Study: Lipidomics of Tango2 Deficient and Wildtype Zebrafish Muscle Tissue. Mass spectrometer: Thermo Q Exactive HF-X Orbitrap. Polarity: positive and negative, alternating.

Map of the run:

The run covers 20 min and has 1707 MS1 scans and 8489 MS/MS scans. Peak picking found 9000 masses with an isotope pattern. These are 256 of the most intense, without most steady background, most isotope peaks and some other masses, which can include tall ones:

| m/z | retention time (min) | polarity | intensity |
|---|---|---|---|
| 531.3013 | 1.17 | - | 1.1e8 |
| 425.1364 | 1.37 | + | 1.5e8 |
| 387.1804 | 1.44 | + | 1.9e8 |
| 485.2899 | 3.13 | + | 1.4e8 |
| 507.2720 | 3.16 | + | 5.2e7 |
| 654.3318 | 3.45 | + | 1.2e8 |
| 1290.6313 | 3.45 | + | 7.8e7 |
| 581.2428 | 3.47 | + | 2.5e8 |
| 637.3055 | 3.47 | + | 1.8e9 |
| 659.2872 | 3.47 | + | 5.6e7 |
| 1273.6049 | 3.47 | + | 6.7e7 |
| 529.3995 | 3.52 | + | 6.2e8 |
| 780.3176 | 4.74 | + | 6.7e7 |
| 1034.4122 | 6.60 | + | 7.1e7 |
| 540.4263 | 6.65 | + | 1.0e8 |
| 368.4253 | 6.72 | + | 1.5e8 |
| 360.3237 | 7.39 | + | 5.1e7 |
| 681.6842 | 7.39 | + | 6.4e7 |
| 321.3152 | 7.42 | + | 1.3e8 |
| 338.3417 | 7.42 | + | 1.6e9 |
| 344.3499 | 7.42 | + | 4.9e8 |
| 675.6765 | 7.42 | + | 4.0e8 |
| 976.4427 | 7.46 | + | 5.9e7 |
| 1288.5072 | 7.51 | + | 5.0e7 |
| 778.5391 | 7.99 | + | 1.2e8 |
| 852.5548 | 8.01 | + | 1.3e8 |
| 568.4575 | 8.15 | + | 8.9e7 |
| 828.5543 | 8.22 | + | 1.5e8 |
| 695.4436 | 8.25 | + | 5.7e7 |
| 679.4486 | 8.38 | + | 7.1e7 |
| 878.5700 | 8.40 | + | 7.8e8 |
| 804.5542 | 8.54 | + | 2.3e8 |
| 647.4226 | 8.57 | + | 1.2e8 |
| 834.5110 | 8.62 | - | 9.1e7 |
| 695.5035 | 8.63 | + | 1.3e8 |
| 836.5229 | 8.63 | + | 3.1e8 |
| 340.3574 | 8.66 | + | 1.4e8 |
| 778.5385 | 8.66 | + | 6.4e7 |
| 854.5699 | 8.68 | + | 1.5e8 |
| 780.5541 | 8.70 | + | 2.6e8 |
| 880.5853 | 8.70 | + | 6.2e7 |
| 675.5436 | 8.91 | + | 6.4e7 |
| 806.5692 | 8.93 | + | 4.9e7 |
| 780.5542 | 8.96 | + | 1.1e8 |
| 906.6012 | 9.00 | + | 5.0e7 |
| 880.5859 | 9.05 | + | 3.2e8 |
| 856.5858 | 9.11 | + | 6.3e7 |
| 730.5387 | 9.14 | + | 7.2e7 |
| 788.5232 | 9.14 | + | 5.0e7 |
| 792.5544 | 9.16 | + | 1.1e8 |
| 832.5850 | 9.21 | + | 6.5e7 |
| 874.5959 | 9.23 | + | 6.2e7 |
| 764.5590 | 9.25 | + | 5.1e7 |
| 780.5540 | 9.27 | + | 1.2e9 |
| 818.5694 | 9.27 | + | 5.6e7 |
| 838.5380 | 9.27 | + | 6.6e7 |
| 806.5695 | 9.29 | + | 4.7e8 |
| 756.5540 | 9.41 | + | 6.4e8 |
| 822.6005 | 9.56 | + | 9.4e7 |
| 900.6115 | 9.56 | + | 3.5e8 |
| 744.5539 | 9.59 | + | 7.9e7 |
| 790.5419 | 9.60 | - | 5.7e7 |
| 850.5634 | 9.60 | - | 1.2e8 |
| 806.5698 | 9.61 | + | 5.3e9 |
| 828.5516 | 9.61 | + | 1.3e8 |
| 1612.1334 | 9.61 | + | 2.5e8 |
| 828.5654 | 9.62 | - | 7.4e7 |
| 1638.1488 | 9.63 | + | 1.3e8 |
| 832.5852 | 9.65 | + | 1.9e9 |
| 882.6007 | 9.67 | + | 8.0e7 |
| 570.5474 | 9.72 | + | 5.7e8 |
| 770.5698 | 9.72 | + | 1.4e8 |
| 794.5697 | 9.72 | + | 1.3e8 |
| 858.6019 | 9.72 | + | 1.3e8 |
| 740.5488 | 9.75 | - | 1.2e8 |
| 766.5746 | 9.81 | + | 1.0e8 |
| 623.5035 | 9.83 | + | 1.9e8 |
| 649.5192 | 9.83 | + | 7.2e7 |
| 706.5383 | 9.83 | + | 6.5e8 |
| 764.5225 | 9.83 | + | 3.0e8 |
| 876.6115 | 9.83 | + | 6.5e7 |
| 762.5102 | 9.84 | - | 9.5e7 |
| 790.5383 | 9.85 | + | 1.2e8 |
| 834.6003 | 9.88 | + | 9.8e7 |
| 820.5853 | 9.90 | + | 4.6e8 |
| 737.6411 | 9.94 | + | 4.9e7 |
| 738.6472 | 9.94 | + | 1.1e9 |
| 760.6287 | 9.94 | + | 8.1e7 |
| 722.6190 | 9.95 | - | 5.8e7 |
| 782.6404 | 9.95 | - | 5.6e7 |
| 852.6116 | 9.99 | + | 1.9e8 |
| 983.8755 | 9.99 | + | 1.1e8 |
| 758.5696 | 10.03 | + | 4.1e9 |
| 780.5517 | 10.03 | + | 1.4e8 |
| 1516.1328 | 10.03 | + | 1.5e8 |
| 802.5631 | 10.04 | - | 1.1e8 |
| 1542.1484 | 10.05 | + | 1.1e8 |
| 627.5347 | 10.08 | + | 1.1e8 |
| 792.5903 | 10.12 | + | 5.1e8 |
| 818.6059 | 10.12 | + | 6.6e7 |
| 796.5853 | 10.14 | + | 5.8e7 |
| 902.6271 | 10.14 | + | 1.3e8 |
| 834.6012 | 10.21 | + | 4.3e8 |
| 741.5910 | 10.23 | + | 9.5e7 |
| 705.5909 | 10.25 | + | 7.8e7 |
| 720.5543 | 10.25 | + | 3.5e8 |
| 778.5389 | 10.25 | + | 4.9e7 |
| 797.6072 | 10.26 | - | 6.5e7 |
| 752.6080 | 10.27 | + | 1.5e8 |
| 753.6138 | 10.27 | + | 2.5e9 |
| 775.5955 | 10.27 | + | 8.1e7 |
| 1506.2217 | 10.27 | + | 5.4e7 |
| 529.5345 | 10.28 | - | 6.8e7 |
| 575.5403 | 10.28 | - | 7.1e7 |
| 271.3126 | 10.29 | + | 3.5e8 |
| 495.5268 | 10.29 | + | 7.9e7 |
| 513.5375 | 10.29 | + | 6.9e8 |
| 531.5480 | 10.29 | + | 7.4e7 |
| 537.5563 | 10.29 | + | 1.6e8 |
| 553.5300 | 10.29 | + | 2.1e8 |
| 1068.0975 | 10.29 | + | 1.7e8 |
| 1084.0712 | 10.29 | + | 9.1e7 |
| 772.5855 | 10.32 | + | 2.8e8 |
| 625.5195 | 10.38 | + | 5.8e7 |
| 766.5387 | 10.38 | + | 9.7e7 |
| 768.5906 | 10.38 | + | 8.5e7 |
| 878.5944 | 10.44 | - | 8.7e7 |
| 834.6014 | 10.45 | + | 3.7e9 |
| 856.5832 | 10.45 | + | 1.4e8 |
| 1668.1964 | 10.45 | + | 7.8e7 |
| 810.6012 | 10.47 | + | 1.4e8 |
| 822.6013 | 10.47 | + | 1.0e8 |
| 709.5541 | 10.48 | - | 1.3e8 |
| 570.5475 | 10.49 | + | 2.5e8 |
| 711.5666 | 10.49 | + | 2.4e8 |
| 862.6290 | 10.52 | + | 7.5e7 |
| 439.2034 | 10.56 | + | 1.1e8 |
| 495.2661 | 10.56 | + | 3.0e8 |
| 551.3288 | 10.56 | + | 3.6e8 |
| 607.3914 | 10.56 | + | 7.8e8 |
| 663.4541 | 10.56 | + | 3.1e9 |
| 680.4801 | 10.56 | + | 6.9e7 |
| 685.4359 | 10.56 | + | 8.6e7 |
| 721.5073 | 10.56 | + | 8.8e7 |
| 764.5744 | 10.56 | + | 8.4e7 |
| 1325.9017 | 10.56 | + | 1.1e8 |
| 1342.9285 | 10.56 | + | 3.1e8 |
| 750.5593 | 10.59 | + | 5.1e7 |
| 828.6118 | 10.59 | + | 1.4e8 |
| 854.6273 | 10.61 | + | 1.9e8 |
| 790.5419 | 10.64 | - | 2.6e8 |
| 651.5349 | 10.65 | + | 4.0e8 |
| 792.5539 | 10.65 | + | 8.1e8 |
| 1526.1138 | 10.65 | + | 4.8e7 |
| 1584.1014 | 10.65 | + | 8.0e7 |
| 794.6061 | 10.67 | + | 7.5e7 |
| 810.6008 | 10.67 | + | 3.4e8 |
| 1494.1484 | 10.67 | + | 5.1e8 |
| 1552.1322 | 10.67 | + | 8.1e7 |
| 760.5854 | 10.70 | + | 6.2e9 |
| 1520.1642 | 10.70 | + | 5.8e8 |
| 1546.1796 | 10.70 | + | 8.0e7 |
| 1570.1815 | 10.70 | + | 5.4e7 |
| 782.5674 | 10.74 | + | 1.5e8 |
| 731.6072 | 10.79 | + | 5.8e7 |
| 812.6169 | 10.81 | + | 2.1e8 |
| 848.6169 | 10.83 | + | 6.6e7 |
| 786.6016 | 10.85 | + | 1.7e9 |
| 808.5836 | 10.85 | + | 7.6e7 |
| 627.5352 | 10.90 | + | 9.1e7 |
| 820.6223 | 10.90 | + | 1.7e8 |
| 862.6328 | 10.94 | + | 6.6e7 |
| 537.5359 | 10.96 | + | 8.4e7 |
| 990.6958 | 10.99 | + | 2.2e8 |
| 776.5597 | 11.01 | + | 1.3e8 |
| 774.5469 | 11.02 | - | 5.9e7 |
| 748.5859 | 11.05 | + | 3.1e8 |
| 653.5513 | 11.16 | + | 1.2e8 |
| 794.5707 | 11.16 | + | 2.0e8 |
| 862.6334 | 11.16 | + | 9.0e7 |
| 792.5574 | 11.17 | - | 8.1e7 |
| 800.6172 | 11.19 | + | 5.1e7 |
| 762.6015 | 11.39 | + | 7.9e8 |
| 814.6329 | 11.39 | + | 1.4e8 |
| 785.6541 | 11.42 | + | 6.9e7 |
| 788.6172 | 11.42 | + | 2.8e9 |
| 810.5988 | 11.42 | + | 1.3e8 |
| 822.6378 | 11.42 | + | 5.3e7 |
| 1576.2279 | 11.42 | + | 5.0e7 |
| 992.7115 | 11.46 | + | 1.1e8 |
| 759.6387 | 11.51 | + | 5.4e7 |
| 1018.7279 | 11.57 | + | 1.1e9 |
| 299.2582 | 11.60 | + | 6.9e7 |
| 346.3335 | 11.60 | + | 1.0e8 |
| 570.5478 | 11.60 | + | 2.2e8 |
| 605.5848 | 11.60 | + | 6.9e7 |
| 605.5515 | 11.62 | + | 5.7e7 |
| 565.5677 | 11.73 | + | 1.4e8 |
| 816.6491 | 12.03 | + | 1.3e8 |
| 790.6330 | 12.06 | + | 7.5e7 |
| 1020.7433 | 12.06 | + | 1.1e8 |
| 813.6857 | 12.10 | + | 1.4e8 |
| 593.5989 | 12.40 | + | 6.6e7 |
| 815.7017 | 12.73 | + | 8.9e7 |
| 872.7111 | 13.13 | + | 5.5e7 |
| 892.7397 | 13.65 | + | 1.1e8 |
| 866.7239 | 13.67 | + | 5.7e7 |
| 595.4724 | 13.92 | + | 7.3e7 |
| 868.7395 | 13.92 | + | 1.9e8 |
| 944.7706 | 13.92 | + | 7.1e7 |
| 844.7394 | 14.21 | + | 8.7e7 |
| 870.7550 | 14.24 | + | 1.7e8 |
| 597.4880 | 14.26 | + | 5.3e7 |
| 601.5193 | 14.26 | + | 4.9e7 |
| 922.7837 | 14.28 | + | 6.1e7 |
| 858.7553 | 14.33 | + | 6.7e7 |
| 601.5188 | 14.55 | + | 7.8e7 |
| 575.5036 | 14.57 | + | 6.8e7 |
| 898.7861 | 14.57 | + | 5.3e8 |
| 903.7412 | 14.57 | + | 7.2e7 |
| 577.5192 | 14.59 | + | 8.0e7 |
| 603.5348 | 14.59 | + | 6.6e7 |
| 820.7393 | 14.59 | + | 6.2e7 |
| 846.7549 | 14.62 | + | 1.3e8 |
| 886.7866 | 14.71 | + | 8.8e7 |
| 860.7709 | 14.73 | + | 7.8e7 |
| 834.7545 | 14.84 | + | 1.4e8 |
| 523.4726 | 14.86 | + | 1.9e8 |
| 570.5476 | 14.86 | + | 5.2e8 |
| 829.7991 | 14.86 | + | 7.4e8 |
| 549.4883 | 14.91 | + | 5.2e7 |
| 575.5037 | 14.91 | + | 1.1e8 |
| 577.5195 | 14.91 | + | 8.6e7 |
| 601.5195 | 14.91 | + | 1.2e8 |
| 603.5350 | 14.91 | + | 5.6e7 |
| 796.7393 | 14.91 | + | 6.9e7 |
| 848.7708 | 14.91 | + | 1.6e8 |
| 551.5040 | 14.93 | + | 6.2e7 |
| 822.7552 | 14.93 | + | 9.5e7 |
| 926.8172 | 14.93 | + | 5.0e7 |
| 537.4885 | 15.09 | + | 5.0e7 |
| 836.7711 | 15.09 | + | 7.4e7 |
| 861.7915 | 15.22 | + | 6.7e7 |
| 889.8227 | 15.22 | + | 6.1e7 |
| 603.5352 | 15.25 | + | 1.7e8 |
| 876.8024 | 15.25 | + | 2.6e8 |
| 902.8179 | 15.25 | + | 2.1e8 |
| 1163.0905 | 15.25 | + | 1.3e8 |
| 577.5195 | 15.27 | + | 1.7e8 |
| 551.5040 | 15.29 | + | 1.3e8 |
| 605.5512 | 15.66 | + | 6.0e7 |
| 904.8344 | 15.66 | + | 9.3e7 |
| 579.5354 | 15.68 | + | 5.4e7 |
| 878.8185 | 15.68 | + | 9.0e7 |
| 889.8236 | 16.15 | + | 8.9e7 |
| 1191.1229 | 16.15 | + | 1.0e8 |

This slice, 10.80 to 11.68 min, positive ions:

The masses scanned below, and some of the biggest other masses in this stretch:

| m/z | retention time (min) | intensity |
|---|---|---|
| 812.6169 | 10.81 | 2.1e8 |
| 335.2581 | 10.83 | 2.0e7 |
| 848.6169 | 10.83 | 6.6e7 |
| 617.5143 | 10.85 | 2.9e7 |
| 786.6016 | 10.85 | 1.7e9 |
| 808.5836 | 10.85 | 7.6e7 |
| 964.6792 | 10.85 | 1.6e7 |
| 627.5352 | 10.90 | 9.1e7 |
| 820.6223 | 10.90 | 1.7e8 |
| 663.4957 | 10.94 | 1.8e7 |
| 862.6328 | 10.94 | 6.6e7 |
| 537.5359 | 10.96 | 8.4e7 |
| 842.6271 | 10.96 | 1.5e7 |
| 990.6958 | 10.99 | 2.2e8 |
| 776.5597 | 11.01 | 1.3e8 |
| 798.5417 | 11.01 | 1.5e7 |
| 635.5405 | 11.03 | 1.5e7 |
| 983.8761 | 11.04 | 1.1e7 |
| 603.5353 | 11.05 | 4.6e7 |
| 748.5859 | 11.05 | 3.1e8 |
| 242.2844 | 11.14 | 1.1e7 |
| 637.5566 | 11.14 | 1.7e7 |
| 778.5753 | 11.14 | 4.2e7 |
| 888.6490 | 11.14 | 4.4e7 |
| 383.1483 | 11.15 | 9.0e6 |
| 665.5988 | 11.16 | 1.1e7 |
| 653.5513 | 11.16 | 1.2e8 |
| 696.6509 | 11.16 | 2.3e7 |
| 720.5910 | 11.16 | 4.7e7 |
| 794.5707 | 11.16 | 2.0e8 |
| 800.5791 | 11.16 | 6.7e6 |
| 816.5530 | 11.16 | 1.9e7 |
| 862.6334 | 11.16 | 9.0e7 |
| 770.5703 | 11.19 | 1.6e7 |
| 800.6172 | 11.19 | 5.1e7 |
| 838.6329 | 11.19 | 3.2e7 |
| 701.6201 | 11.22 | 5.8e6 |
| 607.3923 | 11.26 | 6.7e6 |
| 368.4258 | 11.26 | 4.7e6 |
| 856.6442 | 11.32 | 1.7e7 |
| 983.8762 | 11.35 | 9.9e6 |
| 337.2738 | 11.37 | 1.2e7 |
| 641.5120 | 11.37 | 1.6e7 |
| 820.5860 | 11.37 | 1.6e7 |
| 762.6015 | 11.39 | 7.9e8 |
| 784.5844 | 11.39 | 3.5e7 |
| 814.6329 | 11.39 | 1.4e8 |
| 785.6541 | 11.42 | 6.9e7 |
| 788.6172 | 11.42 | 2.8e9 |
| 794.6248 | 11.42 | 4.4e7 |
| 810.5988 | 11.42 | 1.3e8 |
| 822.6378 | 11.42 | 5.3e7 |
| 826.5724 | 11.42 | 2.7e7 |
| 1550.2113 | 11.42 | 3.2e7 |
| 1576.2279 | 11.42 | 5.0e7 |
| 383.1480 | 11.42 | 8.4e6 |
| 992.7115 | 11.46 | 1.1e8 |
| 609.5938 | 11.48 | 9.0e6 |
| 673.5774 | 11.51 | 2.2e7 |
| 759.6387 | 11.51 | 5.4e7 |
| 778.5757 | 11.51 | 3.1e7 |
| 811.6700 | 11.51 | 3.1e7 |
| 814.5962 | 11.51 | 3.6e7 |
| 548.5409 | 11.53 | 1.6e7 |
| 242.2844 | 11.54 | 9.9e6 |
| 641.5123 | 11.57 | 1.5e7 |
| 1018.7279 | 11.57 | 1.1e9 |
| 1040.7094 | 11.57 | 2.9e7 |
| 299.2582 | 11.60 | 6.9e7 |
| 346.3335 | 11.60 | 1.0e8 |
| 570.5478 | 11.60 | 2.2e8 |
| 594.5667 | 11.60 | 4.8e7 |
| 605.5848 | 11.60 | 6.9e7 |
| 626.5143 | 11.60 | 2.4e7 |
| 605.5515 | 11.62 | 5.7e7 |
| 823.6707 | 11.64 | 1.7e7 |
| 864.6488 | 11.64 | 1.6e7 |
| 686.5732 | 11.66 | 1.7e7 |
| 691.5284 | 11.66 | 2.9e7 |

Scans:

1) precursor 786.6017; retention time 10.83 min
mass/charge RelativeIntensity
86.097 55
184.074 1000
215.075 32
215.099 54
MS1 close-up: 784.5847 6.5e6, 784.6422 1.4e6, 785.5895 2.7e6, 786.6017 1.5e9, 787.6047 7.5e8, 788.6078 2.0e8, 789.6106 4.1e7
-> [M+H]+ of PC 36:2, C44H84NO8P (rule-based lipid annotation). Sum composition; the individual chains are not resolved.
Annotated peaks:
184.074: C5H15NO4P+
86.097: C5H12N+

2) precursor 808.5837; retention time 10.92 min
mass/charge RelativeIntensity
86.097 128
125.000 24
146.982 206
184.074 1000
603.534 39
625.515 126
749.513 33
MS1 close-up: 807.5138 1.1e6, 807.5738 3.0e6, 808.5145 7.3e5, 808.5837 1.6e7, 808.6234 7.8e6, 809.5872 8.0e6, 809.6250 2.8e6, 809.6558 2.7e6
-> Elutes with scan 1, and the two masses fit one molecule, C44H84NO8P, as [M+H]+ there and [M+Na]+ here. That would make the ion C44H84NNaO8P+.
Annotated peaks:
146.982: C2H5NaO4P+
86.097: C5H12N+

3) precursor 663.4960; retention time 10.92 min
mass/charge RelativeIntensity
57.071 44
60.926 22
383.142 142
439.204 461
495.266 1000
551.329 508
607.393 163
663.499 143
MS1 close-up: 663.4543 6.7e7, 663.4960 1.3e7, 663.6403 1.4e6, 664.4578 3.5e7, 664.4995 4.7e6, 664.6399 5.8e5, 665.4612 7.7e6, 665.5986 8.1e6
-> Ion formula C41H68NaO5+; adduct and structure open. This ion alone may not settle the call. Much of the strong signal is not assigned to this ion. The spectrum may be mixed.

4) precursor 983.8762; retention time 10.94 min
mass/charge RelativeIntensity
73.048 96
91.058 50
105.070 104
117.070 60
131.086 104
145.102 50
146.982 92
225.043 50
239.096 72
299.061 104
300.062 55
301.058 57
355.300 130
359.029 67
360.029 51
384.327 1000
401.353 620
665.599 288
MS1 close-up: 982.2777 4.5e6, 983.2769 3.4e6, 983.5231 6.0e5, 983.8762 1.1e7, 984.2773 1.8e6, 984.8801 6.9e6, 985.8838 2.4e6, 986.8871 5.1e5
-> Fragments with one fitting formula: 131.086 C10H11+, 117.070 C9H9+, 105.070 C8H9+.

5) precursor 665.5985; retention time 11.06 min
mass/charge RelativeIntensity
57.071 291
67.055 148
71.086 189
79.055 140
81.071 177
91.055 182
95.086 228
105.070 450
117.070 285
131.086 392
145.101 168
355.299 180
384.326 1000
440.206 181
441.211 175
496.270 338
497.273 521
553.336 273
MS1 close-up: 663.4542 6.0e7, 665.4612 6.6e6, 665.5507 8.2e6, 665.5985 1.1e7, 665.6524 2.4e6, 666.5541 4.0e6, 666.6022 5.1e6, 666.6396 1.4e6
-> Best ion formula, uncertain: C44H77N2O2+. (p = 0.53) The spectrum may be mixed.
Annotated peaks:
384.326: C26H42NO+
145.101: C11H13+
131.086: C10H11+
117.070: C9H9+
105.070: C8H9+
95.086: C7H11+
91.055: C7H7+
81.071: C6H9+
79.055: C6H7+
71.086: C5H11+
67.055: C5H7+
57.071: C4H9+
Candidates for C44H76N2O2 [M+H]+, with the chance of each:
CCCCCCCCC=CCCCCCCCC(=O)NCc1cccc(CNC(=O)CCCCCCCC=CCCCCCCCC)c1 7%
CCCCCCCCC=CCCCCCCCC(=O)NCc1ccc(CNC(=O)CCCCCCCC=CCCCCCCCC)cc1 5%
something else 88%

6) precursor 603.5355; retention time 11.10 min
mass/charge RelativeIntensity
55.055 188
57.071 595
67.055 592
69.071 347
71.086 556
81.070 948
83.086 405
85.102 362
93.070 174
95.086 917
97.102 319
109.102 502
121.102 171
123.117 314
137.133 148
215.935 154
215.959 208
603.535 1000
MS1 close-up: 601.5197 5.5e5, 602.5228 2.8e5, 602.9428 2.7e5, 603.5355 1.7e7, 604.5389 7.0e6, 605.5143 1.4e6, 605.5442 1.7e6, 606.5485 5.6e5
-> Likely formula C39H72O5 ([M+H-H2O]+, ion C39H71O4+). (p = 0.89).
Annotated peaks:
603.535: C39H71O4+ precursor
137.133: C10H17+
123.117: C9H15+
121.102: C9H13+
109.102: C8H13+
97.102: C7H13+
95.086: C7H11+
93.070: C7H9+
85.102: C6H13+
83.086: C6H11+
81.070: C6H9+
71.086: C5H11+
69.071: C5H9+
67.055: C5H7+
57.071: C4H9+
55.055: C4H7+

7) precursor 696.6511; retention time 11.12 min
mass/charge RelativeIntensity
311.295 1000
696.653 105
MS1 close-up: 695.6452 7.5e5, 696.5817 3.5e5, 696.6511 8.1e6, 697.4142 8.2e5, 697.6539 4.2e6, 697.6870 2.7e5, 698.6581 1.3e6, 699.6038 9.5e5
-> Best ion formula, uncertain: C43H86NO5+. (p = 0.90).
Annotated peaks:
696.653: C43H86NO5+ precursor
311.295: C20H39O2+
Candidates for C43H86NO5 [M]+, with the chance of each:
2-hydroxyethyl-methyl-bis(2-octadecanoyloxyethyl)azanium, CCCCCCCCCCCCCCCCCC(=O)OCC[N+](C)(CCO)CCOC(=O)CCCCCCCCCCCCCCCCC 36%
something else 64%

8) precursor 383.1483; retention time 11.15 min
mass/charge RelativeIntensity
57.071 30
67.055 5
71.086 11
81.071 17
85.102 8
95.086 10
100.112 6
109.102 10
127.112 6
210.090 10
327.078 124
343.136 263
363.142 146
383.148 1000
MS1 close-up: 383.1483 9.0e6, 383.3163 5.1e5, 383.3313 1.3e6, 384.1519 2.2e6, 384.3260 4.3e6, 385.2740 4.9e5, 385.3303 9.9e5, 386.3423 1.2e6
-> Fragments with one fitting formula: 81.071 C6H9+, 57.071 C4H9+.

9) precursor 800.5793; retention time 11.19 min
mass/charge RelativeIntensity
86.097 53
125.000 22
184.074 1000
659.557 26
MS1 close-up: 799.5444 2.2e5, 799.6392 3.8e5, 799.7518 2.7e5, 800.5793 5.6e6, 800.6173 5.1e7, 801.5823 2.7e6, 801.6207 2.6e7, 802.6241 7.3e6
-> Best ion formula, uncertain: C44H83NO9P+. (p = 0.88) The spectrum may be mixed.
Annotated peaks:
184.074: C5H15NO4P+
86.097: C5H12N+

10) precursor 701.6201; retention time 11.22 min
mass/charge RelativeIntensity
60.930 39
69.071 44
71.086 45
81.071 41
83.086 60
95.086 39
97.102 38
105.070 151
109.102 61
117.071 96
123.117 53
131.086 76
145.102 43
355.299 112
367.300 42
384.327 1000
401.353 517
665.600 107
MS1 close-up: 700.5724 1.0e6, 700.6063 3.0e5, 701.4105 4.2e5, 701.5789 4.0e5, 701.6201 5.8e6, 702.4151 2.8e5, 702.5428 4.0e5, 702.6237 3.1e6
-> Best ion formula, uncertain: C44H81N2O4+. (p = 0.67).
Annotated peaks:
665.600: C44H77N2O2+ loss of 2 H2O
401.353: C26H45N2O+
384.327: C26H42NO+
367.300: C26H39O+
145.102: C11H13+
131.086: C10H11+
123.117: C9H15+
117.071: C9H9+
109.102: C8H13+
105.070: C8H9+
83.086: C6H11+
81.071: C6H9+
71.086: C5H11+
69.071: C5H9+
Candidates for C44H80N2O4 [M+H]+, with the chance of each:
CCCCCCC(O)CCCCCCCCCCC(=O)NCc1cccc(CNC(=O)CCCCCCCCCCC(O)CCCCCC)c1 32%
something else 68%

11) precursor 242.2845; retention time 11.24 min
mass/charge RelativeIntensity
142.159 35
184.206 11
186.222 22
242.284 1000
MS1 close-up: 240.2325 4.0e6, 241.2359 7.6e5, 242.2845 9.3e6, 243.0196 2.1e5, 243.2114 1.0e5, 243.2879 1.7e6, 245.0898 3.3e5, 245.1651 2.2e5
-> [M]+ of C16H36N; probably Tetrabutylammonium, CCCC[N+](CCCC)(CCCC)CCCC or a near isomer. (p = 0.88). Likely class: Organonitrogen compounds.
Annotated peaks:
242.284: C16H36N+ precursor
186.222: C12H28N+ loss of C4H8
184.206: C12H26N+ loss of C4H10
142.159: C9H20N+
Candidates for C16H36N [M]+, with the chance of each:
Tetrabutylammonium, CCCC[N+](CCCC)(CCCC)CCCC 48%
something else 52%

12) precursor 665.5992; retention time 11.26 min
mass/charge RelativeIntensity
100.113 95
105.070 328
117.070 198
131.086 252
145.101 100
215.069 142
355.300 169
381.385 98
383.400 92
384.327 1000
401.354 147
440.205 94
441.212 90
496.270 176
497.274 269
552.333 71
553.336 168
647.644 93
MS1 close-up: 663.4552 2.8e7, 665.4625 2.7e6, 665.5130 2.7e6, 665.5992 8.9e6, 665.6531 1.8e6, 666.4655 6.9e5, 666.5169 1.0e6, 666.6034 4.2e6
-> Best ion formula, uncertain: C44H77N2O2+. (p = 0.53).
Annotated peaks:
401.354: C26H45N2O+
384.327: C26H42NO+
381.385: C24H49N2O+
355.300: C25H39O+
145.101: C11H13+
131.086: C10H11+
117.070: C9H9+
105.070: C8H9+
100.113: C6H14N+
Candidates for C44H76N2O2 [M+H]+, with the chance of each:
CCCCCCCCC=CCCCCCCCC(=O)NCc1cccc(CNC(=O)CCCCCCCC=CCCCCCCCC)c1 8%
CCCCCCCCC=CCCCCCCCC(=O)NCc1ccc(CNC(=O)CCCCCCCC=CCCCCCCCC)cc1 5%
something else 87%

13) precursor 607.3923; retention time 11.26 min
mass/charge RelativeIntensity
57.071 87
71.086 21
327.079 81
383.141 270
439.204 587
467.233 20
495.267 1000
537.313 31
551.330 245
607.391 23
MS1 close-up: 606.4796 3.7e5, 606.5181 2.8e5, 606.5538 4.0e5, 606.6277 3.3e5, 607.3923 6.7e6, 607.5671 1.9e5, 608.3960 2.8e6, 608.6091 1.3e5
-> Likely formula C38H55O4P ([M+H]+, ion C38H56O4P+). (p = 0.87). Likely class: Organic phosphoric acids and derivatives.
Annotated peaks:
607.391: C38H56O4P+ precursor
551.330: C34H48O4P+ loss of C4H8
495.267: C30H40O4P+
439.204: C26H32O4P+
383.141: C22H24O4P+
327.079: C18H16O4P+
57.071: C4H9+
Candidates for C38H55O4P [M+H]+, with the chance of each:
CC(C)(C)c1ccc(OP(=O)(Oc2ccc(C(C)(C)C)cc2C(C)(C)C)Oc2ccc(C(C)(C)C)cc2C(C)(C)C)cc1 (in silico) 16%
(2-tert-butylphenyl) bis(2,4-ditert-butylphenyl) phosphate, CC(C)(C)c1ccc(OP(=O)(Oc2ccccc2C(C)(C)C)Oc2ccc(C(C)(C)C)cc2C(C)(C)C)c(C(C)(C)C)c1 4%
something else 80%

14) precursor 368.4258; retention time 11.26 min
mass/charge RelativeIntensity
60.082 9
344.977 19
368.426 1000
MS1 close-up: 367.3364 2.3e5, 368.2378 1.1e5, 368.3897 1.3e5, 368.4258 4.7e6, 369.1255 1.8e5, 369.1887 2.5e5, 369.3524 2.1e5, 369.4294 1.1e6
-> Best ion formula, uncertain: C25H54N+.

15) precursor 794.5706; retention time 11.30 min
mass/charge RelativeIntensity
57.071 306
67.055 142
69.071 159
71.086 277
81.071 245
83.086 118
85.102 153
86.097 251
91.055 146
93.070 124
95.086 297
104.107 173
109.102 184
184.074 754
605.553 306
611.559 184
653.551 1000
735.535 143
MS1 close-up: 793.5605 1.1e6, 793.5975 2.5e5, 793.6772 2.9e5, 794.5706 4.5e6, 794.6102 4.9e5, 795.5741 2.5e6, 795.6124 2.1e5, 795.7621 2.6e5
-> Ion formula C45H81NO8P+; adduct and structure open. (p = 0.97).
Annotated peaks:
735.535: C43H76O7P+ loss of C2H5NO
605.553: C39H73O4+
184.074: C5H15NO4P+
109.102: C8H13+
104.107: C5H14NO+
95.086: C7H11+
93.070: C7H9+
91.055: C7H7+
86.097: C5H12N+
85.102: C6H13+
83.086: C6H11+
81.071: C6H9+
71.086: C5H11+
69.071: C5H9+
67.055: C5H7+
57.071: C4H9+

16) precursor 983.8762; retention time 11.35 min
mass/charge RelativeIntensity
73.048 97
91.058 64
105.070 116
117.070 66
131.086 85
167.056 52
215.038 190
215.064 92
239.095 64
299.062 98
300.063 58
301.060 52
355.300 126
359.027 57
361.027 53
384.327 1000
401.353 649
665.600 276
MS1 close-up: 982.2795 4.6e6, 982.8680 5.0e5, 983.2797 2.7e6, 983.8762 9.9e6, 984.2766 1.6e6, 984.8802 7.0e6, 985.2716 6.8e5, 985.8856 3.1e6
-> Fragments with one fitting formula: 131.086 C10H11+, 117.070 C9H9+, 105.070 C8H9+.

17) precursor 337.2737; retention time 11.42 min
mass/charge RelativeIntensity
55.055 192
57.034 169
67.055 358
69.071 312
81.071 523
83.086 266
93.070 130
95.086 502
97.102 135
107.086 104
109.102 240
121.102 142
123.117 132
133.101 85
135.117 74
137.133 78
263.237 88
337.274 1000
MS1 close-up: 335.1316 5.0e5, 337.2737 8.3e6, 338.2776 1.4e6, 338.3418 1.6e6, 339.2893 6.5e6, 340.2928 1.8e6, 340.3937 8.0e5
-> Ion formula C21H37O3+; adduct and structure open. (p = 1.00).
Annotated peaks:
337.274: C21H37O3+ precursor
137.133: C10H17+
135.117: C10H15+
133.101: C10H13+
123.117: C9H15+
121.102: C9H13+
109.102: C8H13+
107.086: C8H11+
97.102: C7H13+
95.086: C7H11+
93.070: C7H9+
83.086: C6H11+
81.071: C6H9+
69.071: C5H9+
67.055: C5H7+
57.034: C3H5O+
55.055: C4H7+

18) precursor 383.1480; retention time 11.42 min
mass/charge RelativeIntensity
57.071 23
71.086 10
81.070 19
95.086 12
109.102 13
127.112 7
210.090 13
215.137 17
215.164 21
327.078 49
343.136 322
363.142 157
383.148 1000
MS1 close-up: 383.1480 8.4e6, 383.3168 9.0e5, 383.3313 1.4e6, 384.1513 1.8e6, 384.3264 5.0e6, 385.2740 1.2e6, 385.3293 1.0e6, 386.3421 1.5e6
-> Precursor loses HF to 363.142. Fragments with one fitting formula: 81.070 C6H9+, 57.071 C4H9+.

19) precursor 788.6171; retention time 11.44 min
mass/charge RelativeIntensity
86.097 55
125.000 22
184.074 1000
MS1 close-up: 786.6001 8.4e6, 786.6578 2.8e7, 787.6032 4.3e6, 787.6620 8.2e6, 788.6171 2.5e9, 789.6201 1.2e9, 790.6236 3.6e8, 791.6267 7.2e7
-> Lipid: PC 36:1 (C44H86NO8P, [M+H]+).
Annotated peaks:
184.074: C5H15NO4P+
86.097: C5H12N+

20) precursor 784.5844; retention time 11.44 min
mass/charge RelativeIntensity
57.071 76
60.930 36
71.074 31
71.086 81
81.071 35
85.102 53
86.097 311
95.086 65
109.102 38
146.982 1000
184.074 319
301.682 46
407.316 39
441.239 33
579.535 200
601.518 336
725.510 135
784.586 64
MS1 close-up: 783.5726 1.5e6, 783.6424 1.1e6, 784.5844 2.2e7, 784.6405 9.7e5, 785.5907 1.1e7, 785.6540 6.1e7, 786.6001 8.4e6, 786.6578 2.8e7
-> C42H84NO8P, [M+Na]+: PC 34:0 or an isomer (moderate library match). Sum composition; the individual chains are not resolved.
Annotated peaks:
784.586: C42H84NNaO8P+ precursor
725.510: C39H75NaO8P+ loss of C3H9N
601.518: C37H70NaO4+
579.535: C35H72NaO4+
146.982: C2H5NaO4P+
109.102: C8H13+
95.086: C7H11+
86.097: C5H12N+
85.102: C6H13+
81.071: C6H9+
71.086: C5H11+

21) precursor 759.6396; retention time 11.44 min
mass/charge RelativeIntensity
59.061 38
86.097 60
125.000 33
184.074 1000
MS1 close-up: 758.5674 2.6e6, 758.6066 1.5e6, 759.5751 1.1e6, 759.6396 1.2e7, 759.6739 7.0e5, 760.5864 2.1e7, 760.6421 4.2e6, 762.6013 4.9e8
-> Level 3: SM 38:1;O2 | C43H87N2O6P | [M+H]+. Only the total of carbons and double bonds is known.
Annotated peaks:
184.074: C5H15NO4P+
86.097: C5H12N+

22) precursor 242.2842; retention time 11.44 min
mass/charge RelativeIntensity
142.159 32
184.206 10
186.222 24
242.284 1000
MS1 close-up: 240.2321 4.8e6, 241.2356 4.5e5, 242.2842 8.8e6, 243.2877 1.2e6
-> [M]+ of C16H36N; probably Tetrabutylammonium, CCCC[N+](CCCC)(CCCC)CCCC or a near isomer. (p = 0.88).
Annotated peaks:
242.284: C16H36N+ precursor
186.222: C12H28N+ loss of C4H8
184.206: C12H26N+ loss of C4H10
142.159: C9H20N+
Candidates for C16H36N [M]+, with the chance of each:
Tetrabutylammonium, CCCC[N+](CCCC)(CCCC)CCCC 48%
something else 52%

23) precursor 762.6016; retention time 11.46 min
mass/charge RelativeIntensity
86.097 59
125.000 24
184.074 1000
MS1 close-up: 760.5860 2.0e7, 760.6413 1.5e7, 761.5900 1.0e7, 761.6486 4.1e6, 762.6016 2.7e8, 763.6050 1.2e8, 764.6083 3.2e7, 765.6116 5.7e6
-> Elutes with scan 20, and the two masses fit one molecule, C42H84NO8P, as [M+Na]+ there and [M+H]+ here. [M+H]+ of PC 34:0, C42H84NO8P (rule-based lipid annotation).
Annotated peaks:
184.074: C5H15NO4P+
86.097: C5H12N+

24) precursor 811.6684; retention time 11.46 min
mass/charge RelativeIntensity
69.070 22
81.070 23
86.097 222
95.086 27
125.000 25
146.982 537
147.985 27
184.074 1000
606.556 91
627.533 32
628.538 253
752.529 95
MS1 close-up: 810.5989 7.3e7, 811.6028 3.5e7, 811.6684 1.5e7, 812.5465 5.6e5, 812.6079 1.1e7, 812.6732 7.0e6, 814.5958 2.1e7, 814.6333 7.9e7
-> [M+H]+ of SM 42:3;O2, C47H91N2O6P. (p = 0.90).
Annotated peaks:
184.074: C5H15NO4P+
86.097: C5H12N+

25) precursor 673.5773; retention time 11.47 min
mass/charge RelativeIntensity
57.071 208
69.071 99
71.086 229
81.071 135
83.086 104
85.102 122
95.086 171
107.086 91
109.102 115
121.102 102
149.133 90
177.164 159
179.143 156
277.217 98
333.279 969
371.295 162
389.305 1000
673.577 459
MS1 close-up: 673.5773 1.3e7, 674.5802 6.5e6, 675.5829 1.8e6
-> Level 4: C43H76O5 | [M+H]+.
Annotated peaks:
673.577: C43H77O5+ precursor
389.305: C25H41O3+
371.295: C25H39O2+
333.279: C22H37O2+
277.217: C18H29O2+
179.143: C12H19O+
177.164: C13H21+
149.133: C11H17+
121.102: C9H13+
109.102: C8H13+
107.086: C8H11+
95.086: C7H11+
85.102: C6H13+
83.086: C6H11+
81.071: C6H9+
71.086: C5H11+
69.071: C5H9+
57.071: C4H9+

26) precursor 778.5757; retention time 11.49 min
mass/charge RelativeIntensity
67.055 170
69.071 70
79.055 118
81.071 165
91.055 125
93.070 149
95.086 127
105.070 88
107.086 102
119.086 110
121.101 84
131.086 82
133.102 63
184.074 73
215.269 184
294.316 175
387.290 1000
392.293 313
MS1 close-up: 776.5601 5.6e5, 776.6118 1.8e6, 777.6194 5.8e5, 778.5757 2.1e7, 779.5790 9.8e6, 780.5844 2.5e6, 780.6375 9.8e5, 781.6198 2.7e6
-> Ion formula C45H81NO7P+; adduct and structure open. (p = 1.00).
Annotated peaks:
392.293: C20H43NO4P+
387.290: C25H39O3+
294.316: C20H40N+
184.074: C5H15NO4P+
133.102: C10H13+
131.086: C10H11+
121.101: C9H13+
119.086: C9H11+
107.086: C8H11+
105.070: C8H9+
95.086: C7H11+
93.070: C7H9+
91.055: C7H7+
81.071: C6H9+
79.055: C6H7+
69.071: C5H9+
67.055: C5H7+

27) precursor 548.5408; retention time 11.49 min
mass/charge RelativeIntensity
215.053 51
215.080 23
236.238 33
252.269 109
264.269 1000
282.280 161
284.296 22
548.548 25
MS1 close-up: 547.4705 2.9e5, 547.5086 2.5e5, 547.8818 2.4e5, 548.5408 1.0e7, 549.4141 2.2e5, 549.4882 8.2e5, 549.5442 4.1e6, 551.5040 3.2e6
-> Fragments are those of a ceramide. Mass fits Cer 18:1;O2/18:0, C36H71NO3, as [M+H-H2O]+.
Annotated peaks:
548.548: C36H70NO2+ precursor
282.280: C18H36NO+
264.269: C18H34N+
252.269: C17H34N+

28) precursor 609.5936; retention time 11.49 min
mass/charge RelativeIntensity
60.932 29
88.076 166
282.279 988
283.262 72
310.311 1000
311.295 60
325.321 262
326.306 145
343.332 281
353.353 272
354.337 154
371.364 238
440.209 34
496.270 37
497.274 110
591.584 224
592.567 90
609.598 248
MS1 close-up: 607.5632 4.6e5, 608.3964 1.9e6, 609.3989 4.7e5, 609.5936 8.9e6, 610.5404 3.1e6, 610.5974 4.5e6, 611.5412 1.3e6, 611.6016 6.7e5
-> Likely formula C38H76N2O3 ([M+H]+, ion C38H77N2O3+). (p = 0.98). Likely class: Fatty Acyls.
Annotated peaks:
609.598: C38H77N2O3+ precursor
592.567: C38H74NO3+ loss of NH3
591.584: C38H75N2O2+ loss of H2O
371.364: C22H47N2O2+
354.337: C22H44NO2+
353.353: C22H45N2O+
326.306: C20H40NO2+
311.295: C20H39O2+
310.311: C20H40NO+
282.279: C18H36NO+
88.076: C4H10NO+

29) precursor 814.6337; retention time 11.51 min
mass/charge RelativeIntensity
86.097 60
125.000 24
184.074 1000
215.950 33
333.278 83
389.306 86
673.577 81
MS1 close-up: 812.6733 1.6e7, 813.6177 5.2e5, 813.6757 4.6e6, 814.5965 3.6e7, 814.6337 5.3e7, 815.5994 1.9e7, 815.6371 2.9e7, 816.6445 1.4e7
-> Lipid: PC 38:2 (C46H88NO8P, [M+H]+). Only the total of carbons and double bonds is known.
Annotated peaks:
673.577: C43H77O5+
389.306: C25H41O3+
184.074: C5H15NO4P+
86.097: C5H12N+

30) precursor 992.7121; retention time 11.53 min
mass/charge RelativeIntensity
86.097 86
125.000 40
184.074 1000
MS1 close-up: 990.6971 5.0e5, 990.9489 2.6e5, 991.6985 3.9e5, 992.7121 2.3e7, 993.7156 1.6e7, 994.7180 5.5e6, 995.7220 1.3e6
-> Likely formula C60H98NO8P ([M+H]+, ion C60H99NO8P+). (p = 0.92). Likely class: Glycerophospholipids.
Annotated peaks:
184.074: C5H15NO4P+
86.097: C5H12N+

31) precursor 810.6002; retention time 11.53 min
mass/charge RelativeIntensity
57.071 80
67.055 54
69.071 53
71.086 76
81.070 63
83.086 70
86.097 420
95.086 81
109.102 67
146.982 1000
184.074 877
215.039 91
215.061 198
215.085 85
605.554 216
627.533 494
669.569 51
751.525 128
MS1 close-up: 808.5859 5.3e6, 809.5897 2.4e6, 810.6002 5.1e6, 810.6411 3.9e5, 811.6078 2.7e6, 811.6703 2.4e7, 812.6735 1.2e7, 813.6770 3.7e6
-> Comes out with scan 19, and the two masses fit one molecule, C44H86NO8P, as [M+H]+ there and [M+Na]+ here. From this scan alone: Ion formula C46H85NO8P+; adduct and structure open. A better scan would help confirm this.

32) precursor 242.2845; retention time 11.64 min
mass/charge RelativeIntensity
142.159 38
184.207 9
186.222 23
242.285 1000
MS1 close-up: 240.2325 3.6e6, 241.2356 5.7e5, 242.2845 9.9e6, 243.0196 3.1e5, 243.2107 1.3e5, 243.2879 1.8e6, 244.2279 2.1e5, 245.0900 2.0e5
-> [M]+ of C16H36N; probably Tetrabutylammonium, CCCC[N+](CCCC)(CCCC)CCCC or a near isomer. (p = 0.88). Likely class: Organonitrogen compounds.
Annotated peaks:
242.285: C16H36N+ precursor
186.222: C12H28N+ loss of C4H8
184.207: C12H26N+ loss of C4H10
142.159: C9H20N+
Candidates for C16H36N [M]+, with the chance of each:
Tetrabutylammonium, CCCC[N+](CCCC)(CCCC)CCCC 48%
something else 52%

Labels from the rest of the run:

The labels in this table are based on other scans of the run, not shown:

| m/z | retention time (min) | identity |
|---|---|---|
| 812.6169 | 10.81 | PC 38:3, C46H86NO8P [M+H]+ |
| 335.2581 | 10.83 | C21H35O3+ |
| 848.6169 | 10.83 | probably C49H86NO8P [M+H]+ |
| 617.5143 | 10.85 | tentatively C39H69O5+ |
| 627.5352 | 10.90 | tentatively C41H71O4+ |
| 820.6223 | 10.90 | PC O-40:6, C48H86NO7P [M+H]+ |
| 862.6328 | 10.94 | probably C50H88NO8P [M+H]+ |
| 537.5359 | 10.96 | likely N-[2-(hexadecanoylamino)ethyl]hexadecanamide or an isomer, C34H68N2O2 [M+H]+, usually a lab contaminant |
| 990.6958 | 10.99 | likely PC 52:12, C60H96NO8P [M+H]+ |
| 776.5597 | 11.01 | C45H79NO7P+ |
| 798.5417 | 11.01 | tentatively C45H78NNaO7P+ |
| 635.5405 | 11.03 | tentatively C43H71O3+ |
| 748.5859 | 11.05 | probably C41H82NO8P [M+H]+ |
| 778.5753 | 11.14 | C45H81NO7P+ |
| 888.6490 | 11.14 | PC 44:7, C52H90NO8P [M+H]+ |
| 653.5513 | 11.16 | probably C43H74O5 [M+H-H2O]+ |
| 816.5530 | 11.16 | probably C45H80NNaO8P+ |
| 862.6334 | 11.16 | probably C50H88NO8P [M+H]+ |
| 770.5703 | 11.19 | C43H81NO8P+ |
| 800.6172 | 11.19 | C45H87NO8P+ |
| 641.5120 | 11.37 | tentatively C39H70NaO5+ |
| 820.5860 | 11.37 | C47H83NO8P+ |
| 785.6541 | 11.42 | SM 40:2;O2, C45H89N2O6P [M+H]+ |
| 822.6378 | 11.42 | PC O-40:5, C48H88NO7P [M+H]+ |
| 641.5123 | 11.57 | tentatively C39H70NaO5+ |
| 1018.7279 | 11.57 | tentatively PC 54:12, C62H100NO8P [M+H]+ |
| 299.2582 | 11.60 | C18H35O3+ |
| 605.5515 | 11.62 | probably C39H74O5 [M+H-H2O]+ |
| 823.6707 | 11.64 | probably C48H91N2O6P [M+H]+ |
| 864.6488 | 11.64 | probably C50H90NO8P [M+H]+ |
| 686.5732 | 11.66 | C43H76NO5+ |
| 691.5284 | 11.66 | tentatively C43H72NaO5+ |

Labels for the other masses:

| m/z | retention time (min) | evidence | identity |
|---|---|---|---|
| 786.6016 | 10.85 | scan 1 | PC 36:2, C44H84NO8P [M+H]+ |
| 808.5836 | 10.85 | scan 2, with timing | probably [M+Na]+ of the molecule that gives 786.6016 (PC 36:2) |
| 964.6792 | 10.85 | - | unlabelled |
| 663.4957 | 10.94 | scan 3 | probably C41H68NaO5+ (the spectrum may be mixed) |
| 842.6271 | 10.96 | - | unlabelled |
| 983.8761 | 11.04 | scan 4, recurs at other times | unlabelled (perhaps background, or a peak's tail) |
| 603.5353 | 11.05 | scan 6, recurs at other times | probably C39H72O5 [M+H-H2O]+ (perhaps background, or a peak's tail) |
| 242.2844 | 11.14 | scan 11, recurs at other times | likely Tetrabutylammonium or an isomer, C16H36N [M]+, usually a lab contaminant (perhaps background, or a peak's tail) |
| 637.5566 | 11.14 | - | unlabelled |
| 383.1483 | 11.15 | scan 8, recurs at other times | unlabelled (perhaps background, or a peak's tail) |
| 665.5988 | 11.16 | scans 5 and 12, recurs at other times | tentatively C44H77N2O2+ (the spectrum may be mixed) (perhaps background, or a peak's tail) |
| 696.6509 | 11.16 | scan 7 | tentatively C43H86NO5+ |
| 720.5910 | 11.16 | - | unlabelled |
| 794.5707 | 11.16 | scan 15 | C45H81NO8P+ |
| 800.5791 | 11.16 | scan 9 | tentatively C44H83NO9P+ (the spectrum may be mixed) |
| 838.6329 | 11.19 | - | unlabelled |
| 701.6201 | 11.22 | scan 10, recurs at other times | tentatively C44H81N2O4+ (perhaps background, or a peak's tail) |
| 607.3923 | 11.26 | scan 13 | probably C38H55O4P [M+H]+ |
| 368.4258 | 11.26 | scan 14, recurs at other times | tentatively C25H54N+ (perhaps background, or a peak's tail) |
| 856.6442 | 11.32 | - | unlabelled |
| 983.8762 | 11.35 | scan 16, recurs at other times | unlabelled (perhaps background, or a peak's tail) |
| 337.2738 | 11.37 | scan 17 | C21H37O3+ |
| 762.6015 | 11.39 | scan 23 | PC 34:0, C42H84NO8P [M+H]+ |
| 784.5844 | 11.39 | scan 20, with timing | probably [M+Na]+ of the molecule that gives 762.6015 (PC 34:0) |
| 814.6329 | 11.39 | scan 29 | PC 38:2, C46H88NO8P [M+H]+ |
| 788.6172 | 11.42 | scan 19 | PC 36:1, C44H86NO8P [M+H]+ |
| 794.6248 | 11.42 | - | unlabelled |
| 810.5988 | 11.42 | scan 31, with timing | probably C46H85NO8P+, though it may just be [M+Na]+ of the molecule that gives 788.6172 (PC 36:1) |
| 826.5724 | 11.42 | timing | probably [M+K]+ of the molecule that gives 788.6172 (PC 36:1) |
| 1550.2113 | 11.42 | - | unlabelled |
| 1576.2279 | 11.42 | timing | probably [2M+H]+ of the molecule that gives 788.6172 (PC 36:1) |
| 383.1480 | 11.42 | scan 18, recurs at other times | unlabelled (perhaps background, or a peak's tail) |
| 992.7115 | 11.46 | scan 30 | probably C60H98NO8P [M+H]+ |
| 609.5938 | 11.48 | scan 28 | probably C38H76N2O3 [M+H]+ |
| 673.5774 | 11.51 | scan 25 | probably C43H76O5 [M+H]+ |
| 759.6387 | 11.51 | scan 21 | SM 38:1;O2, C43H87N2O6P [M+H]+ |
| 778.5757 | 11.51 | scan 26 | C45H81NO7P+ |
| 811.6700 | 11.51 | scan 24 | SM 42:3;O2, C47H91N2O6P [M+H]+ |
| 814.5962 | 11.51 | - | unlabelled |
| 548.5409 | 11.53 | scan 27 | Cer 18:1;O2/18:0, C36H71NO3 [M+H-H2O]+ |
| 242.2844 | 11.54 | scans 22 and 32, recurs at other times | likely Tetrabutylammonium or an isomer, C16H36N [M]+, usually a lab contaminant (perhaps background, or a peak's tail) |
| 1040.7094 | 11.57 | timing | probably [M+Na]+ of the molecule that gives 1018.7279 (tentatively PC 54:12) |
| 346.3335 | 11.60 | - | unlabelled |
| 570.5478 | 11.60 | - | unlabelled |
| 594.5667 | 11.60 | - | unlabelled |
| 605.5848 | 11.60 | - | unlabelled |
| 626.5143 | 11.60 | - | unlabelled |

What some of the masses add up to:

- At 10.85 min, 2 masses probably come from one molecule, PC 36:2 (C44H84NO8P): 786.6016 [M+H]+ and 808.5836 [M+Na]+.
- At 11.39 min, 2 masses probably come from one molecule, PC 34:0 (C42H84NO8P): 762.6015 [M+H]+ and 784.5844 [M+Na]+.
- At 11.42 min, 3 masses probably come from one molecule, PC 36:1 (C44H86NO8P): 788.6172 [M+H]+, 826.5724 [M+K]+ and 1576.2279 [2M+H]+.
- At 11.57 min, 2 masses probably come from one molecule, tentatively PC 54:12 (C62H100NO8P): 1018.7279 [M+H]+ and 1040.7094 [M+Na]+.